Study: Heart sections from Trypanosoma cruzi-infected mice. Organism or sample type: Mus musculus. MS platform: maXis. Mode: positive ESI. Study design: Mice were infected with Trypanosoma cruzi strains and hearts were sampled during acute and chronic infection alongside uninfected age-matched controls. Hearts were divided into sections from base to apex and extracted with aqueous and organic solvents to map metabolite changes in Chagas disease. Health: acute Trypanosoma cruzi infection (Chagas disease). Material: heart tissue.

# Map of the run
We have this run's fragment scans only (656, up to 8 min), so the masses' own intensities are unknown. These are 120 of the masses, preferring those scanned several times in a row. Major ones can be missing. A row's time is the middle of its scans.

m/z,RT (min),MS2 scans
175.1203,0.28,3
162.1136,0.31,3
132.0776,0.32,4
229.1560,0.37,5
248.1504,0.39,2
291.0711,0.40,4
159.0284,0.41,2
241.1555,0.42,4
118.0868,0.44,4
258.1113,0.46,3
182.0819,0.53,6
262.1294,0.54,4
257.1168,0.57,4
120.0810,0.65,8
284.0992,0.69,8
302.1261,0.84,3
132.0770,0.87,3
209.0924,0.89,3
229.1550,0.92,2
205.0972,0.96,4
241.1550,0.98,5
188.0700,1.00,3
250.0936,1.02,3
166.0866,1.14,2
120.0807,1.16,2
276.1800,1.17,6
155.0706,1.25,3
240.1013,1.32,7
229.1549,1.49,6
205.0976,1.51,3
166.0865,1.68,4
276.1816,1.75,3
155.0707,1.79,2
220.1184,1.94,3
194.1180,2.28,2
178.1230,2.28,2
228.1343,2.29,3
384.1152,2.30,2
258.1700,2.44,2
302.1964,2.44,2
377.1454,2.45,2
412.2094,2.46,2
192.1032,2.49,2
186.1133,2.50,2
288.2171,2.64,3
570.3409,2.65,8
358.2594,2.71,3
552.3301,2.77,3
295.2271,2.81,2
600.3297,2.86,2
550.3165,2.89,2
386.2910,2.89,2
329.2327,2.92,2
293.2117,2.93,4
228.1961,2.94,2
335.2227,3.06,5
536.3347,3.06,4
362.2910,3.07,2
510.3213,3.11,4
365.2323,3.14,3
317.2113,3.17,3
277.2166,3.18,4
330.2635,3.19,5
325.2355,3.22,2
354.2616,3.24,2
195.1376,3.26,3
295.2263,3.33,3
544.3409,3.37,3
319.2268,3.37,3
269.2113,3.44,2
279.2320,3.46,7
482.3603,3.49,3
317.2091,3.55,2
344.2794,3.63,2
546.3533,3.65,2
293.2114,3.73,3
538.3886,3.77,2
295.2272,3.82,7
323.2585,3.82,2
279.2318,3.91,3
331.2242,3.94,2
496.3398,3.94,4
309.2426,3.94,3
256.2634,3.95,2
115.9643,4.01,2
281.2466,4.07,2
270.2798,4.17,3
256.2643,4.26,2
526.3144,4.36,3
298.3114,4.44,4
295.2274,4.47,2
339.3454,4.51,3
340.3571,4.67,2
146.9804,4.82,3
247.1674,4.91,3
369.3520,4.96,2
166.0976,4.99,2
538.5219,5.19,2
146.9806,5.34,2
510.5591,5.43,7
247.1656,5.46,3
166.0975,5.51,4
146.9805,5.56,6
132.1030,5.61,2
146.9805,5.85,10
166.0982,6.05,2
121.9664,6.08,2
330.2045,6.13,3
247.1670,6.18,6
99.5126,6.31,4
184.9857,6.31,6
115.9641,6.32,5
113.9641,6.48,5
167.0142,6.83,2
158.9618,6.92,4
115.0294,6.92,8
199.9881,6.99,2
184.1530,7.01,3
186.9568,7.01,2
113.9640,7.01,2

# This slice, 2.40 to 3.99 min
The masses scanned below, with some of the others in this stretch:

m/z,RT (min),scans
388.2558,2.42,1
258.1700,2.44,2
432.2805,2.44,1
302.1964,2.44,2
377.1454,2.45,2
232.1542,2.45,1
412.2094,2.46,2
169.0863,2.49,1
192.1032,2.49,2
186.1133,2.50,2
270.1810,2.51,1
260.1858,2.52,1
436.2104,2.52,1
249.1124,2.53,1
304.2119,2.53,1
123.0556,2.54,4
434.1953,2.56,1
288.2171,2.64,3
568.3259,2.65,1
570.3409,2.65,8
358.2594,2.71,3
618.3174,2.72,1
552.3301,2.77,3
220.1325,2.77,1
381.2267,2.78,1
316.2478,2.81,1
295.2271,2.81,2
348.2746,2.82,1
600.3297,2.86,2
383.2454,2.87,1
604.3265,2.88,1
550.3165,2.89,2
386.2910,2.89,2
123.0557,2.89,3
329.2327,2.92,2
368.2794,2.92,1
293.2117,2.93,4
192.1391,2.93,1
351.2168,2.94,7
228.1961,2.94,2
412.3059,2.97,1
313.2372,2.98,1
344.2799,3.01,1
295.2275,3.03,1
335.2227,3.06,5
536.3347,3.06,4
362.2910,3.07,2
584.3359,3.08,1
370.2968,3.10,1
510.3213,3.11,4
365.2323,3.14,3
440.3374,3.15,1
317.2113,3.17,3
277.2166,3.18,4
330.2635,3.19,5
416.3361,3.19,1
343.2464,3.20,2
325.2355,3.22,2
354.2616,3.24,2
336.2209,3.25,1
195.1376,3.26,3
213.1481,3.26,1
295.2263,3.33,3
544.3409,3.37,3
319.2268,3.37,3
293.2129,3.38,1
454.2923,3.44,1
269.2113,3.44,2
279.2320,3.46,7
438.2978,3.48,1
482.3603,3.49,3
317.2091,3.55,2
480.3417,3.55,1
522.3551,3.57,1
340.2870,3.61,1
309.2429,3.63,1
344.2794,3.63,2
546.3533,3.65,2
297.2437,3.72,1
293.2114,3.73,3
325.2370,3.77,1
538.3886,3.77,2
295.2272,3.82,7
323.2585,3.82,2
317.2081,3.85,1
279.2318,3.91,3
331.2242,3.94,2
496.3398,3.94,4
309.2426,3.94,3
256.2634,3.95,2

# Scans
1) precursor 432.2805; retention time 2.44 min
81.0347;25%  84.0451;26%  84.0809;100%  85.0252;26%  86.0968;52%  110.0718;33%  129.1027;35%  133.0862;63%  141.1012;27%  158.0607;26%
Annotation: Low-mass fragments fit 86.0968 C5H12N+, 84.0809 C5H10N+, 84.0451 C4H6NO+.

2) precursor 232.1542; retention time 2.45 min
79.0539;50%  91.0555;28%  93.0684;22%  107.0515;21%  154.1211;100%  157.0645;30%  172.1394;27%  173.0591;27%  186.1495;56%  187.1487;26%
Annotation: Ion formula probably C11H22NO4+.
Annotated peaks:
  m/z 186.1495 C10H20NO2+
  m/z 154.1211 C9H16NO+
  m/z 93.0684 C7H9+
  m/z 91.0555 C7H7+
  m/z 79.0539 C6H7+

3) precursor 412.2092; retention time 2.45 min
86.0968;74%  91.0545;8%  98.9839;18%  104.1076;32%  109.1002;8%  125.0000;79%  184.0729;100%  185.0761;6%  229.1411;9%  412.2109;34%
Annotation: Tentatively the lipid LPC 9:1;O (C17H34NO8P, [M+H]+).
Annotated peaks:
  m/z 412.2109 precursor
  m/z 229.1411 C12H21O4+
  m/z 184.0729 C5H15NO4P+
  m/z 125.0000 C2H6O4P+
  m/z 109.1002 C8H13+
  m/z 104.1076 C5H14NO+
  m/z 98.9839 H4O4P+
  m/z 91.0545 C7H7+
  m/z 86.0968 C5H12N+

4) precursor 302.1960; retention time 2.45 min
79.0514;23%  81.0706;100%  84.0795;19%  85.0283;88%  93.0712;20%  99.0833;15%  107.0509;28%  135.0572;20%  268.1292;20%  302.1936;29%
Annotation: Ion formula probably C15H28NO5+.
Annotated peaks:
  m/z 302.1936 precursor
  m/z 107.0509 C7H7O+
  m/z 93.0712 C7H9+
  m/z 85.0283 C4H5O2+
  m/z 84.0795 C5H10N+
  m/z 81.0706 C6H9+

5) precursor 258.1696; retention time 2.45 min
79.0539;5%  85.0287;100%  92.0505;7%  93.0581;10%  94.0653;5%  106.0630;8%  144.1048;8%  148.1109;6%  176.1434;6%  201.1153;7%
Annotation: Ion C13H24NO4+, likely [M+H]+ of C13H23NO4; structure open.
Annotated peaks:
  m/z 176.1434 C12H18N+
  m/z 148.1109 C10H14N+
  m/z 94.0653 C6H8N+
  m/z 92.0505 C6H6N+
  m/z 85.0287 C4H5O2+
  m/z 79.0539 C6H7+

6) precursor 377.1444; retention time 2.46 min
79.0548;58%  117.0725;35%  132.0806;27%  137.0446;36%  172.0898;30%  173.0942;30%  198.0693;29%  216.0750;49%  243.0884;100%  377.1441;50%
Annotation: [M+H]+ of C17H20N4O6; best candidate, uncertain: Riboflavin, Cc1cc2nc3c(=O)[nH]c(=O)nc-3n(CC(O)C(O)C(O)CO)c2cc1C. Class: Pteridines and derivatives.
Candidates for C17H20N4O6 [M+H]+, with the chance of each:
  Riboflavin, Cc1cc2nc3c(=O)[nH]c(=O)nc-3n(CC(O)C(O)C(O)CO)c2cc1C (0.56)
  Cc1ccc2c(nc3c(=O)[nH]c(=O)nc-3n2CC(O)C(O)C(O)CO)c1C (0.08)
  other (0.36)
Annotated peaks:
  m/z 216.0750 C11H10N3O2+
  m/z 132.0806 C9H10N+
  m/z 79.0548 C6H7+

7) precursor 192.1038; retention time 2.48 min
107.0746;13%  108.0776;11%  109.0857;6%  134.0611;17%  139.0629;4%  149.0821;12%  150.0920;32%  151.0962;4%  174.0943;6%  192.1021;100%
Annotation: The ion is C11H14NO2+. This scan alone may not settle the call.
Annotated peaks:
  m/z 192.1021 precursor
  m/z 150.0920 C9H12NO+
  m/z 134.0611 C8H8NO+

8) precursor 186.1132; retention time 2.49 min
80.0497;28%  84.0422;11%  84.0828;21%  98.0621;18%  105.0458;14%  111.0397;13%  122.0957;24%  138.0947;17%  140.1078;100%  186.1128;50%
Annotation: Ion C9H16NO3+, likely [M+H]+ of C9H15NO3; structure open.
Annotated peaks:
  m/z 186.1128 precursor
  m/z 140.1078 C8H14NO+
  m/z 122.0957 C8H12N+
  m/z 80.0497 C5H6N+

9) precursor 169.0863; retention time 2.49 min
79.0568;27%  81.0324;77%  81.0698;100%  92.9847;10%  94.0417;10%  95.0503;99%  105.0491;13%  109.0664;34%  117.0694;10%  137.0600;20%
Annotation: Ion C9H13O3+, likely [M+H]+ of C9H12O3; structure open.
Annotated peaks:
  m/z 137.0600 C8H9O2+
  m/z 109.0664 C7H9O+
  m/z 95.0503 C6H7O+
  m/z 81.0698 C6H9+
  m/z 81.0324 C5H5O+

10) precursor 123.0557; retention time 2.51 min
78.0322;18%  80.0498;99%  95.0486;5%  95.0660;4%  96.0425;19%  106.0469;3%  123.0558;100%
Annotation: [M+H]+ of C6H6N2O, probably Nicotinamide, NC(=O)c1cccnc1. Class: Pyridines and derivatives.
Candidates for C6H6N2O [M+H]+, with the chance of each:
  Nicotinamide, NC(=O)c1cccnc1 (0.89)
  other (0.11)
Annotated peaks:
  m/z 123.0558 precursor
  m/z 80.0498 C5H6N+
  m/z 78.0322 C5H4N+

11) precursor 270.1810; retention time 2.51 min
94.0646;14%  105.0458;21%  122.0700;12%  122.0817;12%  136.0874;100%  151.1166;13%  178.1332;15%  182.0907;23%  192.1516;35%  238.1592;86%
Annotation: Ion C13H24N3O3+, likely [M+H]+ of C13H23N3O3; structure open. This scan alone may not settle the call.
Annotated peaks:
  m/z 182.0907 C8H12N3O2+
  m/z 178.1332 C10H16N3+
  m/z 136.0874 C7H10N3+
  m/z 122.0817 C4H12NO3+
  m/z 122.0700 C6H8N3+
  m/z 105.0458 C6H5N2+
  m/z 94.0646 C6H8N+

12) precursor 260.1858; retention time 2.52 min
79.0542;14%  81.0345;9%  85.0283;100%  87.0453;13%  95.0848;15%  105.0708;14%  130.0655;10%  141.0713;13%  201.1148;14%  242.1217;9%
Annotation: Ion formula probably C13H26NO4+.
Annotated peaks:
  m/z 141.0713 C11H9+
  m/z 130.0655 C9H8N+
  m/z 105.0708 C8H9+
  m/z 95.0848 C7H11+
  m/z 87.0453 C4H7O2+
  m/z 85.0283 C4H5O2+
  m/z 81.0345 C5H5O+
  m/z 79.0542 C6H7+

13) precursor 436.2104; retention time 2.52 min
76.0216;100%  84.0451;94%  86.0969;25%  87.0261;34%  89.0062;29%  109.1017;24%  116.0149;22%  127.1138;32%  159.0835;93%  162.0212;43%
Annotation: Ion C18H34N3O7S+, likely [M+H]+ of C18H33N3O7S; structure open. Class: Carboxylic acids and derivatives.
Candidates for C18H33N3O7S [M+H]+, with the chance of each:
  NC(CCC(=O)NC(CSCCCCCCCCO)C(=O)NCC(=O)O)C(=O)O (in silico) (0.07)
  CCCCCC(O)CCSCC(NC(=O)CCC(N)C(=O)O)C(=O)NCC(=O)O (in silico) (0.03)
  other (0.90)
Annotated peaks:
  m/z 162.0212 C5H8NO3S+
  m/z 159.0835 C8H15OS+
  m/z 109.1017 C8H13+
  m/z 89.0062 C3H5OS+
  m/z 87.0261 C4H7S+
  m/z 86.0969 C5H12N+
  m/z 84.0451 C4H6NO+
  m/z 76.0216 C2H6NS+

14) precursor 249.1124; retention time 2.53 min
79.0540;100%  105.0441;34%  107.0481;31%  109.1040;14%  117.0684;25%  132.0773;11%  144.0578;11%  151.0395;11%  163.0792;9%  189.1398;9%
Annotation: Ion formula probably C14H17O4+.
Annotated peaks:
  m/z 151.0395 C8H7O3+
  m/z 117.0684 C9H9+
  m/z 107.0481 C7H7O+
  m/z 79.0540 C6H7+

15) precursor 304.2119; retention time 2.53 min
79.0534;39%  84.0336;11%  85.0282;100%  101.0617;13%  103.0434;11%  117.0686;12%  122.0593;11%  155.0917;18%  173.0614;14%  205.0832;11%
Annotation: Ion C15H30NO5+, likely [M+H]+ of C15H29NO5; structure open. This scan alone may not settle the call.
Annotated peaks:
  m/z 122.0593 C7H8NO+
  m/z 117.0686 C9H9+
  m/z 85.0282 C4H5O2+
  m/z 79.0534 C6H7+

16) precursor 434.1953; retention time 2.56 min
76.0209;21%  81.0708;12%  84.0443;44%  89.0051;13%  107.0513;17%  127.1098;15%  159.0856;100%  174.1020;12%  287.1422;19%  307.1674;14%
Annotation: Ion C18H32N3O7S+, likely [M+H]+ of C18H31N3O7S; structure open. This scan alone may not settle the call.
Candidates for C18H31N3O7S [M+H]+, with the chance of each:
  CCCCCC(=O)CCSCC(NC(=O)CCC(N)C(=O)O)C(=O)NCC(=O)O (in silico) (0.13)
  CCCCCC(CC=O)SCC(NC(=O)CCC(N)C(=O)O)C(=O)NCC(=O)O (0.10)
  other (0.77)
Annotated peaks:
  m/z 174.1020 C10H12N3+
  m/z 89.0051 C3H5OS+
  m/z 84.0443 C4H6NO+
  m/z 81.0708 C6H9+
  m/z 76.0209 C2H6NS+

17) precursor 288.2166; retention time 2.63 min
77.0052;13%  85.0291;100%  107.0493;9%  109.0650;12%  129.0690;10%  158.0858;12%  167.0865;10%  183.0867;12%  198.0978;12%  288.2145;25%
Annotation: Ion formula probably C15H30NO4+. Class: Fatty Acyls.
Annotated peaks:
  m/z 288.2145 precursor
  m/z 129.0690 C10H9+
  m/z 109.0650 C7H9O+
  m/z 107.0493 C7H7O+
  m/z 85.0291 C4H5O2+

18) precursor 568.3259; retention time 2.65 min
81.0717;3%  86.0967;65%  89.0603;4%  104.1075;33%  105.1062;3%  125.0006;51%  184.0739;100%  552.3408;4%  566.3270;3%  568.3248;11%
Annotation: Tentatively the lipid PC 18:1;O2 (C26H50NO10P, [M+H]+).
Annotated peaks:
  m/z 568.3248 precursor
  m/z 125.0006 C2H6O4P+
  m/z 104.1075 C5H14NO+
  m/z 86.0967 C5H12N+

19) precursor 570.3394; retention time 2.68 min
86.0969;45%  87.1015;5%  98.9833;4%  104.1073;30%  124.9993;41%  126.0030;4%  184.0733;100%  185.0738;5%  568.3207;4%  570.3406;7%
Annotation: Low-mass fragments fit 104.1073 C5H14NO+, 86.0969 C5H12N+.

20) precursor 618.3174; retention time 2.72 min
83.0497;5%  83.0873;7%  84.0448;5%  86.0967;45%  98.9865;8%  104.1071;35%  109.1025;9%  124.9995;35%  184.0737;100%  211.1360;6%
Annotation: Low-mass fragments fit 109.1025 C8H13+, 104.1071 C5H14NO+, 86.0967 C5H12N+, 83.0873 C6H11+.

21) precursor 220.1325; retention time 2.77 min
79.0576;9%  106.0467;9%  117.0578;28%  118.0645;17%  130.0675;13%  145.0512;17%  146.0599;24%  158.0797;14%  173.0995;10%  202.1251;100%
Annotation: Ion formula probably C13H18NO2+.

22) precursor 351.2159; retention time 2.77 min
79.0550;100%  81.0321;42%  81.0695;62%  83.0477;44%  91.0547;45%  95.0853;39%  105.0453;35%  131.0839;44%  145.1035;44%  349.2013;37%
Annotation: Ion C20H31O5+, likely [M+H]+ of C20H30O5; structure open.
Annotated peaks:
  m/z 95.0853 C7H11+
  m/z 91.0547 C7H7+
  m/z 83.0477 C5H7O+
  m/z 81.0695 C6H9+
  m/z 81.0321 C5H5O+
  m/z 79.0550 C6H7+

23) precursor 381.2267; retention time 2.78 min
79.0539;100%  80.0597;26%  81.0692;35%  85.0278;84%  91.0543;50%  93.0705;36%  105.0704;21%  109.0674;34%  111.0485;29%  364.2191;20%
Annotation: Ion formula probably C21H33O6+.
Annotated peaks:
  m/z 105.0704 C8H9+
  m/z 93.0705 C7H9+
  m/z 91.0543 C7H7+
  m/z 85.0278 C4H5O2+
  m/z 81.0692 C6H9+
  m/z 79.0539 C6H7+

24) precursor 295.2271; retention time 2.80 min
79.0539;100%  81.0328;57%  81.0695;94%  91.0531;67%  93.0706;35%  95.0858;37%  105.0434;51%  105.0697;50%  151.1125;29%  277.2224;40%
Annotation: Ion formula probably C18H31O3+.
Annotated peaks:
  m/z 151.1125 C10H15O+
  m/z 105.0697 C8H9+
  m/z 95.0858 C7H11+
  m/z 93.0706 C7H9+
  m/z 91.0531 C7H7+
  m/z 81.0695 C6H9+
  m/z 81.0328 C5H5O+
  m/z 79.0539 C6H7+

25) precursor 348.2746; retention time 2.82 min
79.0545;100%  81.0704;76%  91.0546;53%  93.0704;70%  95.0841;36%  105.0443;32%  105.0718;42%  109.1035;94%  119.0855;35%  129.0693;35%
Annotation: The ion is C18H38NO5+. This scan alone may not settle the call.
Annotated peaks:
  m/z 129.0693 C10H9+
  m/z 119.0855 C9H11+
  m/z 95.0841 C7H11+
  m/z 93.0704 C7H9+
  m/z 91.0546 C7H7+
  m/z 81.0704 C6H9+
  m/z 79.0545 C6H7+

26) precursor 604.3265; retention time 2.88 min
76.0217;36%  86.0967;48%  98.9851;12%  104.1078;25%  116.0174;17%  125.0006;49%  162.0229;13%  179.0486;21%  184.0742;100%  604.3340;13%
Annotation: Ion formula probably C27H52NNaO10P+. This ion alone may not settle the call.
Annotated peaks:
  m/z 104.1078 C5H14NO+
  m/z 86.0967 C5H12N+

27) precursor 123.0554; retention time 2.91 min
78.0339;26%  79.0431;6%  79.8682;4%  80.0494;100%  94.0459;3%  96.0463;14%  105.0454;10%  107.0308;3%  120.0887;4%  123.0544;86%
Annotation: [M+H]+ of C6H6N2O, probably Nicotinamide, NC(=O)c1cccnc1.
Candidates for C6H6N2O [M+H]+, with the chance of each:
  Nicotinamide, NC(=O)c1cccnc1 (0.89)
  other (0.11)
Annotated peaks:
  m/z 123.0544 precursor
  m/z 105.0454 C6H5N2+
  m/z 80.0494 C5H6N+
  m/z 78.0339 C5H4N+

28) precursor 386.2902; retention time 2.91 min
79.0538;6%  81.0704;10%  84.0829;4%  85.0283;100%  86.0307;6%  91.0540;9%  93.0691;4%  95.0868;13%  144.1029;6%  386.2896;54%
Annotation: Fragments are those of a acylcarnitine. Mass fits CAR 14:1;O, C21H39NO5, as [M+H]+.
Annotated peaks:
  m/z 386.2896 precursor
  m/z 144.1029 C7H14NO2+
  m/z 95.0868 C7H11+
  m/z 91.0540 C7H7+
  m/z 85.0283 C4H5O2+
  m/z 81.0704 C6H9+
  m/z 79.0538 C6H7+

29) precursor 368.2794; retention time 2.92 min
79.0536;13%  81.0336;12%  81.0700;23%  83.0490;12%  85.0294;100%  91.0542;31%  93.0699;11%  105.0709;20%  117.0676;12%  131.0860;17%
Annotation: Appears at about the same time as scan 28, and the two masses fit one molecule, C21H39NO5, as [M+H]+ there and [M+H-H2O]+ here. So this ion is probably C21H38NO4+.
Annotated peaks:
  m/z 131.0860 C10H11+
  m/z 105.0709 C8H9+
  m/z 93.0699 C7H9+
  m/z 91.0542 C7H7+
  m/z 85.0294 C4H5O2+
  m/z 83.0490 C5H7O+
  m/z 81.0700 C6H9+
  m/z 81.0336 C5H5O+
  m/z 79.0536 C6H7+

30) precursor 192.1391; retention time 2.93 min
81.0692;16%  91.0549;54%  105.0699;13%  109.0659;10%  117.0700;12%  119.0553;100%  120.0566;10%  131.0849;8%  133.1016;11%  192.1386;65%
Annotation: The ion is C12H18NO+. Class: Benzene and substituted derivatives.
Annotated peaks:
  m/z 192.1386 precursor
  m/z 133.1016 C10H13+
  m/z 131.0849 C10H11+
  m/z 117.0700 C9H9+
  m/z 109.0659 C7H9O+
  m/z 105.0699 C8H9+
  m/z 91.0549 C7H7+
  m/z 81.0692 C6H9+

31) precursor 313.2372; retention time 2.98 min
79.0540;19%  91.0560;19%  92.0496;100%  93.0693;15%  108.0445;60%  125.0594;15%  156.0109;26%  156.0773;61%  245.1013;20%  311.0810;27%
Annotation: Ion C18H33O4+, likely [M+H]+ of C18H32O4; structure open. Much of the strong signal is not assigned to this ion.

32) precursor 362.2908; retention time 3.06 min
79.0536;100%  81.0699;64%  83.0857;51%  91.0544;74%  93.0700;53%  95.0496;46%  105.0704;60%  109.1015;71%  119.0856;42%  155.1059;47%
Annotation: Likely the lipid FA 18:1;O3 methyl ester (C19H36O5, [M+NH4]+).
Annotated peaks:
  m/z 155.1059 C9H15O2+
  m/z 119.0856 C9H11+
  m/z 109.1015 C8H13+
  m/z 105.0704 C8H9+
  m/z 95.0496 C6H7O+
  m/z 93.0700 C7H9+
  m/z 91.0544 C7H7+
  m/z 83.0857 C6H11+
  m/z 81.0699 C6H9+
  m/z 79.0536 C6H7+

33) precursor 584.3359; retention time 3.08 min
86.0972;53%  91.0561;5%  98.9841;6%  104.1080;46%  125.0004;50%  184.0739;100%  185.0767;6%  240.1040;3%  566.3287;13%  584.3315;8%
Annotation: Tentatively the lipid LPC 22:6;O (C30H50NO8P, [M+H]+).
Annotated peaks:
  m/z 584.3315 precursor
  m/z 566.3287 C30H49NO7P+
  m/z 125.0004 C2H6O4P+
  m/z 104.1080 C5H14NO+
  m/z 98.9841 H4O4P+
  m/z 86.0972 C5H12N+

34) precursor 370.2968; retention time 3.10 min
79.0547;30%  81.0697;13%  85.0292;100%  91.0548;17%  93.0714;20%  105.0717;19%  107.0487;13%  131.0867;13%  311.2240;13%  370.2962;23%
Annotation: Ion formula probably C21H40NO4+.
Annotated peaks:
  m/z 370.2962 precursor
  m/z 311.2240 C18H31O4+
  m/z 131.0867 C10H11+
  m/z 107.0487 C7H7O+
  m/z 93.0714 C7H9+
  m/z 91.0548 C7H7+
  m/z 85.0292 C4H5O2+
  m/z 81.0697 C6H9+
  m/z 79.0547 C6H7+

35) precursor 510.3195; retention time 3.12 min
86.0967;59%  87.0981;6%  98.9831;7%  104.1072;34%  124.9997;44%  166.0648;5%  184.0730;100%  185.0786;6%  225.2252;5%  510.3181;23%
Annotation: Tentatively the lipid LPC 16:1;O (C24H48NO8P, [M+H]+).
Annotated peaks:
  m/z 510.3181 precursor
  m/z 184.0730 C5H15NO4P+
  m/z 166.0648 C12H8N+
  m/z 124.9997 C2H6O4P+
  m/z 104.1072 C5H14NO+
  m/z 98.9831 H4O4P+
  m/z 86.0967 C5H12N+

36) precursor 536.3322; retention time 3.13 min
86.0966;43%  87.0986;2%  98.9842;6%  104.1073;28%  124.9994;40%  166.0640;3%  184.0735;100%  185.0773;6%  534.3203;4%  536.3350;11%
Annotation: Ion C26H51NO8P+, likely [M+H]+ of C26H50NO8P; structure open.
Annotated peaks:
  m/z 536.3350 precursor
  m/z 184.0735 C5H15NO4P+
  m/z 124.9994 C2H6O4P+
  m/z 104.1073 C5H14NO+
  m/z 98.9842 H4O4P+
  m/z 86.0966 C5H12N+

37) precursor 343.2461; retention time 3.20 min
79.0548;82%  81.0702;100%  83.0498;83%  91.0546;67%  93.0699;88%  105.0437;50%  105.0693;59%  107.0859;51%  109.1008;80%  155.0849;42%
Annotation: Ion C19H35O5+, likely [M+H]+ of C19H34O5; structure open.
Annotated peaks:
  m/z 155.0849 C12H11+
  m/z 109.1008 C8H13+
  m/z 107.0859 C8H11+
  m/z 105.0693 C8H9+
  m/z 93.0699 C7H9+
  m/z 91.0546 C7H7+
  m/z 83.0498 C5H7O+
  m/z 81.0702 C6H9+
  m/z 79.0548 C6H7+

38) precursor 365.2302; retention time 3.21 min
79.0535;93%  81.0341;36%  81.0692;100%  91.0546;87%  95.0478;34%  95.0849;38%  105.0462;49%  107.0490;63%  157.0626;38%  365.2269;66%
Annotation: Ion C19H34NaO5+, likely [M+Na]+ of C19H34O5; structure open. This ion alone may not settle the call.
Annotated peaks:
  m/z 365.2269 precursor
  m/z 107.0490 C7H7O+
  m/z 95.0849 C7H11+
  m/z 91.0546 C7H7+
  m/z 81.0341 C5H5O+

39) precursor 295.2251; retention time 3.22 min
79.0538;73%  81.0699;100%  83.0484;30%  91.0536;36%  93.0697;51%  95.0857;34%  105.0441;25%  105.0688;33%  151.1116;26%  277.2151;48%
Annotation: The ion is C18H31O3+. This scan alone may not settle the call.
Annotated peaks:
  m/z 277.2151 C18H29O2+
  m/z 151.1116 C10H15O+
  m/z 105.0688 C8H9+
  m/z 95.0857 C7H11+
  m/z 93.0697 C7H9+
  m/z 91.0536 C7H7+
  m/z 83.0484 C5H7O+
  m/z 81.0699 C6H9+
  m/z 79.0538 C6H7+

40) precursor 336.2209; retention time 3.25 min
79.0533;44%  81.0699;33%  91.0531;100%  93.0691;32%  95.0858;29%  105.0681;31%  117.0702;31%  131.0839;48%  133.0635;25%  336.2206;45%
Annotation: Low-mass fragments fit 117.0702 C9H9+, 95.0858 C7H11+. Candidate ion formulas, none certain: C16H34NO4S+, score 0.27; C19H31ClN3+, score 0.09.

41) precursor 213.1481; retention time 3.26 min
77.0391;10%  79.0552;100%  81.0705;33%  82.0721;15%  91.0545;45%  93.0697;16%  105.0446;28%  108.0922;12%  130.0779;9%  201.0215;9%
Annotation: Ion formula probably C12H21O3+.
Annotated peaks:
  m/z 93.0697 C7H9+
  m/z 91.0545 C7H7+
  m/z 81.0705 C6H9+
  m/z 79.0552 C6H7+
  m/z 77.0391 C6H5+

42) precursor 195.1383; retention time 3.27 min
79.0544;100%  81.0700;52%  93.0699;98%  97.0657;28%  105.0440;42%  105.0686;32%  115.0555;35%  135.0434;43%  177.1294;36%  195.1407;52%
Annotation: Candidate ion formulas, none certain: C12H19O2+, score 0.77. If C12H19O2+: fragments: 177.1294 C12H17O+, 115.0555 C9H7+, 105.0686 C8H9+, 97.0657 C6H9O+, 93.0699 C7H9+, 81.0700 C6H9+, 79.0544 C6H7+.

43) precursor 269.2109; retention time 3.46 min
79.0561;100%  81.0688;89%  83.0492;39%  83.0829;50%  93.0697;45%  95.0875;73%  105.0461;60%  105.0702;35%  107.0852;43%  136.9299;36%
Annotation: No annotation.

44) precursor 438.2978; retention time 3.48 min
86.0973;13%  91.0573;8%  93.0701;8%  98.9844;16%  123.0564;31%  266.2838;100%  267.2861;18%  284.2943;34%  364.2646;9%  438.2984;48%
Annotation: Tentatively the lipid LPE O-16:1 (C21H44NO6P, [M+H]+).
Annotated peaks:
  m/z 438.2984 precursor
  m/z 364.2646 C18H39NO4P+
  m/z 284.2943 C18H38NO+
  m/z 266.2838 C18H36N+
  m/z 98.9844 H4O4P+
  m/z 93.0701 C7H9+
  m/z 86.0973 C5H12N+

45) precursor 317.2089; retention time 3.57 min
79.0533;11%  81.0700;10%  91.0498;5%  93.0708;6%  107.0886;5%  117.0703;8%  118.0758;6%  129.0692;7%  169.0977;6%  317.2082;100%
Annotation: Low-mass fragments fit 117.0703 C9H9+, 93.0708 C7H9+.

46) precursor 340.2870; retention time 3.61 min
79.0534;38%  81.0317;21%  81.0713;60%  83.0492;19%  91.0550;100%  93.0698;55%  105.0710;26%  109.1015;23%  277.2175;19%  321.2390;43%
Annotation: Ion formula probably C20H38NO3+. This scan alone may not settle the call.
Annotated peaks:
  m/z 277.2175 C18H29O2+
  m/z 109.1015 C8H13+
  m/z 105.0710 C8H9+
  m/z 93.0698 C7H9+
  m/z 91.0550 C7H7+
  m/z 83.0492 C5H7O+
  m/z 81.0713 C6H9+
  m/z 79.0534 C6H7+

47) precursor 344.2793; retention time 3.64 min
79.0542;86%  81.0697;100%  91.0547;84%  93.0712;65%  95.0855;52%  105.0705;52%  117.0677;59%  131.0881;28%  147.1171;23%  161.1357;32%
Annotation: Ion formula probably C19H38NO4+.
Annotated peaks:
  m/z 147.1171 C11H15+
  m/z 105.0705 C8H9+
  m/z 95.0855 C7H11+
  m/z 93.0712 C7H9+
  m/z 91.0547 C7H7+
  m/z 81.0697 C6H9+
  m/z 79.0542 C6H7+

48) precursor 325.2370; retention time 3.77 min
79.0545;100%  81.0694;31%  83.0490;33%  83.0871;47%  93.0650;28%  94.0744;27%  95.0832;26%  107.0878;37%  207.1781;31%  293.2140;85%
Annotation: Ion formula probably C19H33O4+. Much of the strong signal is not assigned to this ion.

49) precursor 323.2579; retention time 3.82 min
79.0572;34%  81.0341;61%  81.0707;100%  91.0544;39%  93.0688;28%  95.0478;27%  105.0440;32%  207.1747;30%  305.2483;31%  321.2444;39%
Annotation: Ion C20H35O3+, likely [M+H]+ of C20H34O3; structure open.
Annotated peaks:
  m/z 305.2483 C20H33O2+
  m/z 207.1747 C14H23O+
  m/z 95.0478 C6H7O+
  m/z 93.0688 C7H9+
  m/z 91.0544 C7H7+
  m/z 81.0707 C6H9+
  m/z 81.0341 C5H5O+

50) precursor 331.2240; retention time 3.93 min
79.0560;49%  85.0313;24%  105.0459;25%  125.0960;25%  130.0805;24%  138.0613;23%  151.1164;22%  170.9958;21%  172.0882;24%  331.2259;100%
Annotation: Ion formula probably C21H31O3+. This scan alone may not settle the call. Much of the strong signal is not assigned to this ion.

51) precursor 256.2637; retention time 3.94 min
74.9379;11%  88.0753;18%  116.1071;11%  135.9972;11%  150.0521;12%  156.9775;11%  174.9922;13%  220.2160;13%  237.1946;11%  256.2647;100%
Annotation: The ion is C16H34NO+. This scan alone may not settle the call.

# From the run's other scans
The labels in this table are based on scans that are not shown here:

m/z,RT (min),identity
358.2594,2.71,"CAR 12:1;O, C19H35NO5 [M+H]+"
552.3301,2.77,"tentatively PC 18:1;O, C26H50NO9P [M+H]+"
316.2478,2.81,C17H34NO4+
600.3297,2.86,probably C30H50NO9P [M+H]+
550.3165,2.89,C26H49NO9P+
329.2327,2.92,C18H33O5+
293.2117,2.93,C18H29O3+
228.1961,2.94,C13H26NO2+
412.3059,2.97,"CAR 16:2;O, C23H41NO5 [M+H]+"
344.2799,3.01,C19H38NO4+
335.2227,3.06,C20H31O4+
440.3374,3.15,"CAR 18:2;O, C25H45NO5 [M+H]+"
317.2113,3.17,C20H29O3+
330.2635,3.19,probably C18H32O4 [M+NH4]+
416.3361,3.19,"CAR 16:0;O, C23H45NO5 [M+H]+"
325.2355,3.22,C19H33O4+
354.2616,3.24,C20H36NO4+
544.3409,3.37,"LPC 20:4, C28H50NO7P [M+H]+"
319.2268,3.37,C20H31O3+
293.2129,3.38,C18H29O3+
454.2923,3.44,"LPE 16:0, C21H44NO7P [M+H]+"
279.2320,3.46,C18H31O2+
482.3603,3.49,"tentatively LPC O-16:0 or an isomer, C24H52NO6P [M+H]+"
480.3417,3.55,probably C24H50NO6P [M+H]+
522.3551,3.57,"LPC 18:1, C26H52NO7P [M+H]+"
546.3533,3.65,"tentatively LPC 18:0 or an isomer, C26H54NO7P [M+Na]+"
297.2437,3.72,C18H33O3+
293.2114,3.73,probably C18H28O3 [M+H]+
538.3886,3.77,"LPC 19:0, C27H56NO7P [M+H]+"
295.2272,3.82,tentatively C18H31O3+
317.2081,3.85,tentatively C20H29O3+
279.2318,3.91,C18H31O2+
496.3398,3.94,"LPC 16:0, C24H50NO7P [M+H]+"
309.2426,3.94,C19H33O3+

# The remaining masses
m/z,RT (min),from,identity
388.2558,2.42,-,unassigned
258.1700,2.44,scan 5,probably C13H23NO4 [M+H]+
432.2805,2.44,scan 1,unassigned
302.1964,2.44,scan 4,tentatively C15H28NO5+
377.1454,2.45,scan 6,"tentatively Riboflavin, C17H20N4O6 [M+H]+"
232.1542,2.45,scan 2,tentatively C11H22NO4+
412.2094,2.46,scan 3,"tentatively LPC 9:1;O, C17H34NO8P [M+H]+"
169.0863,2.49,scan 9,probably C9H12O3 [M+H]+
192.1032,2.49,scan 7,probably C11H14NO2+
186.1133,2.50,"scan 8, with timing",probably [M+NH4]+ of the molecule that gives 169.0863 (C9H12O3)
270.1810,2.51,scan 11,probably C13H23N3O3 [M+H]+
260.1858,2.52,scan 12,tentatively C13H26NO4+
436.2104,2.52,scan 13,probably C18H33N3O7S [M+H]+
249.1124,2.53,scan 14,tentatively C14H17O4+
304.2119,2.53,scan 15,probably C15H29NO5 [M+H]+
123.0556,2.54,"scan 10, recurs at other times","likely Nicotinamide, C6H6N2O [M+H]+ (perhaps background, or a peak's tail)"
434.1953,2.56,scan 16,probably C18H31N3O7S [M+H]+
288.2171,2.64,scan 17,tentatively C15H30NO4+
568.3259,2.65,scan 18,"tentatively PC 18:1;O2, C26H50NO10P [M+H]+"
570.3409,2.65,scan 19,unassigned
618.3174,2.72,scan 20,unassigned
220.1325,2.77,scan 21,tentatively C13H18NO2+
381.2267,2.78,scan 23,tentatively C21H33O6+
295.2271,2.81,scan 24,tentatively C18H31O3+
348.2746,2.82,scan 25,probably C18H38NO5+
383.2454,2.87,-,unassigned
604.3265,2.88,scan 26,tentatively C27H52NNaO10P+
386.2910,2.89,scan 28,"CAR 14:1;O, C21H39NO5 [M+H]+"
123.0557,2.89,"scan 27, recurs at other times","likely Nicotinamide, C6H6N2O [M+H]+ (perhaps background, or a peak's tail)"
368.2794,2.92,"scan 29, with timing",probably [M+H-H2O]+ of the molecule that gives 386.2910 (CAR 14:1;O)
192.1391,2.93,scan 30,C12H18NO+
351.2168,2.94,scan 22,probably C20H30O5 [M+H]+
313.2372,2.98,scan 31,probably C18H32O4 [M+H]+ (the spectrum may be mixed)
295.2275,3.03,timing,probably [M+H-H2O]+ of the molecule that gives 313.2372 (C18H32O4)
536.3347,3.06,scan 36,probably C26H50NO8P [M+H]+
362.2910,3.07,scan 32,"likely FA 18:1;O3 methyl ester, C19H36O5 [M+NH4]+"
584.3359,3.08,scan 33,"tentatively LPC 22:6;O, C30H50NO8P [M+H]+"
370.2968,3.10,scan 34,tentatively C21H40NO4+
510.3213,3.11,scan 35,"tentatively LPC 16:1;O, C24H48NO8P [M+H]+"
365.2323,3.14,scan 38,probably C19H34O5 [M+Na]+
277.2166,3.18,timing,probably [M+H-2H2O]+ of the molecule that gives 330.2635 (C18H32O4)
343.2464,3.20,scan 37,probably C19H34O5 [M+H]+
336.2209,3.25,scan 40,unassigned
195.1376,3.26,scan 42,unassigned
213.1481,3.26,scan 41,tentatively C12H21O3+
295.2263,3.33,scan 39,probably C18H31O3+
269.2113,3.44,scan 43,unassigned
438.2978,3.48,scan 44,"tentatively LPE O-16:1, C21H44NO6P [M+H]+"
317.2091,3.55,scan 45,unassigned
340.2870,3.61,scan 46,tentatively C20H38NO3+
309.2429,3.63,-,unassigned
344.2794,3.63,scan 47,tentatively C19H38NO4+
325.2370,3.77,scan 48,tentatively C19H33O4+ (the spectrum may be mixed)
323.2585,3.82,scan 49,probably C20H34O3 [M+H]+
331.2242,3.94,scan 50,tentatively C21H31O3+ (the spectrum may be mixed)
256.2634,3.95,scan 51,probably C16H34NO+

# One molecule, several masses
- At 2.49 min, 2 masses probably come from one molecule, C9H12O3: 169.0863 [M+H]+ and 186.1133 [M+NH4]+.
- At 2.89 min, 2 masses probably come from one molecule, CAR 14:1;O (C21H39NO5): 386.2910 [M+H]+ and 368.2794 [M+H-H2O]+.
- At 2.98 min, 2 masses probably come from one molecule, C18H32O4: 313.2372 [M+H]+ and 295.2275 [M+H-H2O]+.
- At 3.19 min, 2 masses probably come from one molecule, C18H32O4: 330.2635 [M+NH4]+ and 277.2166 [M+H-2H2O]+.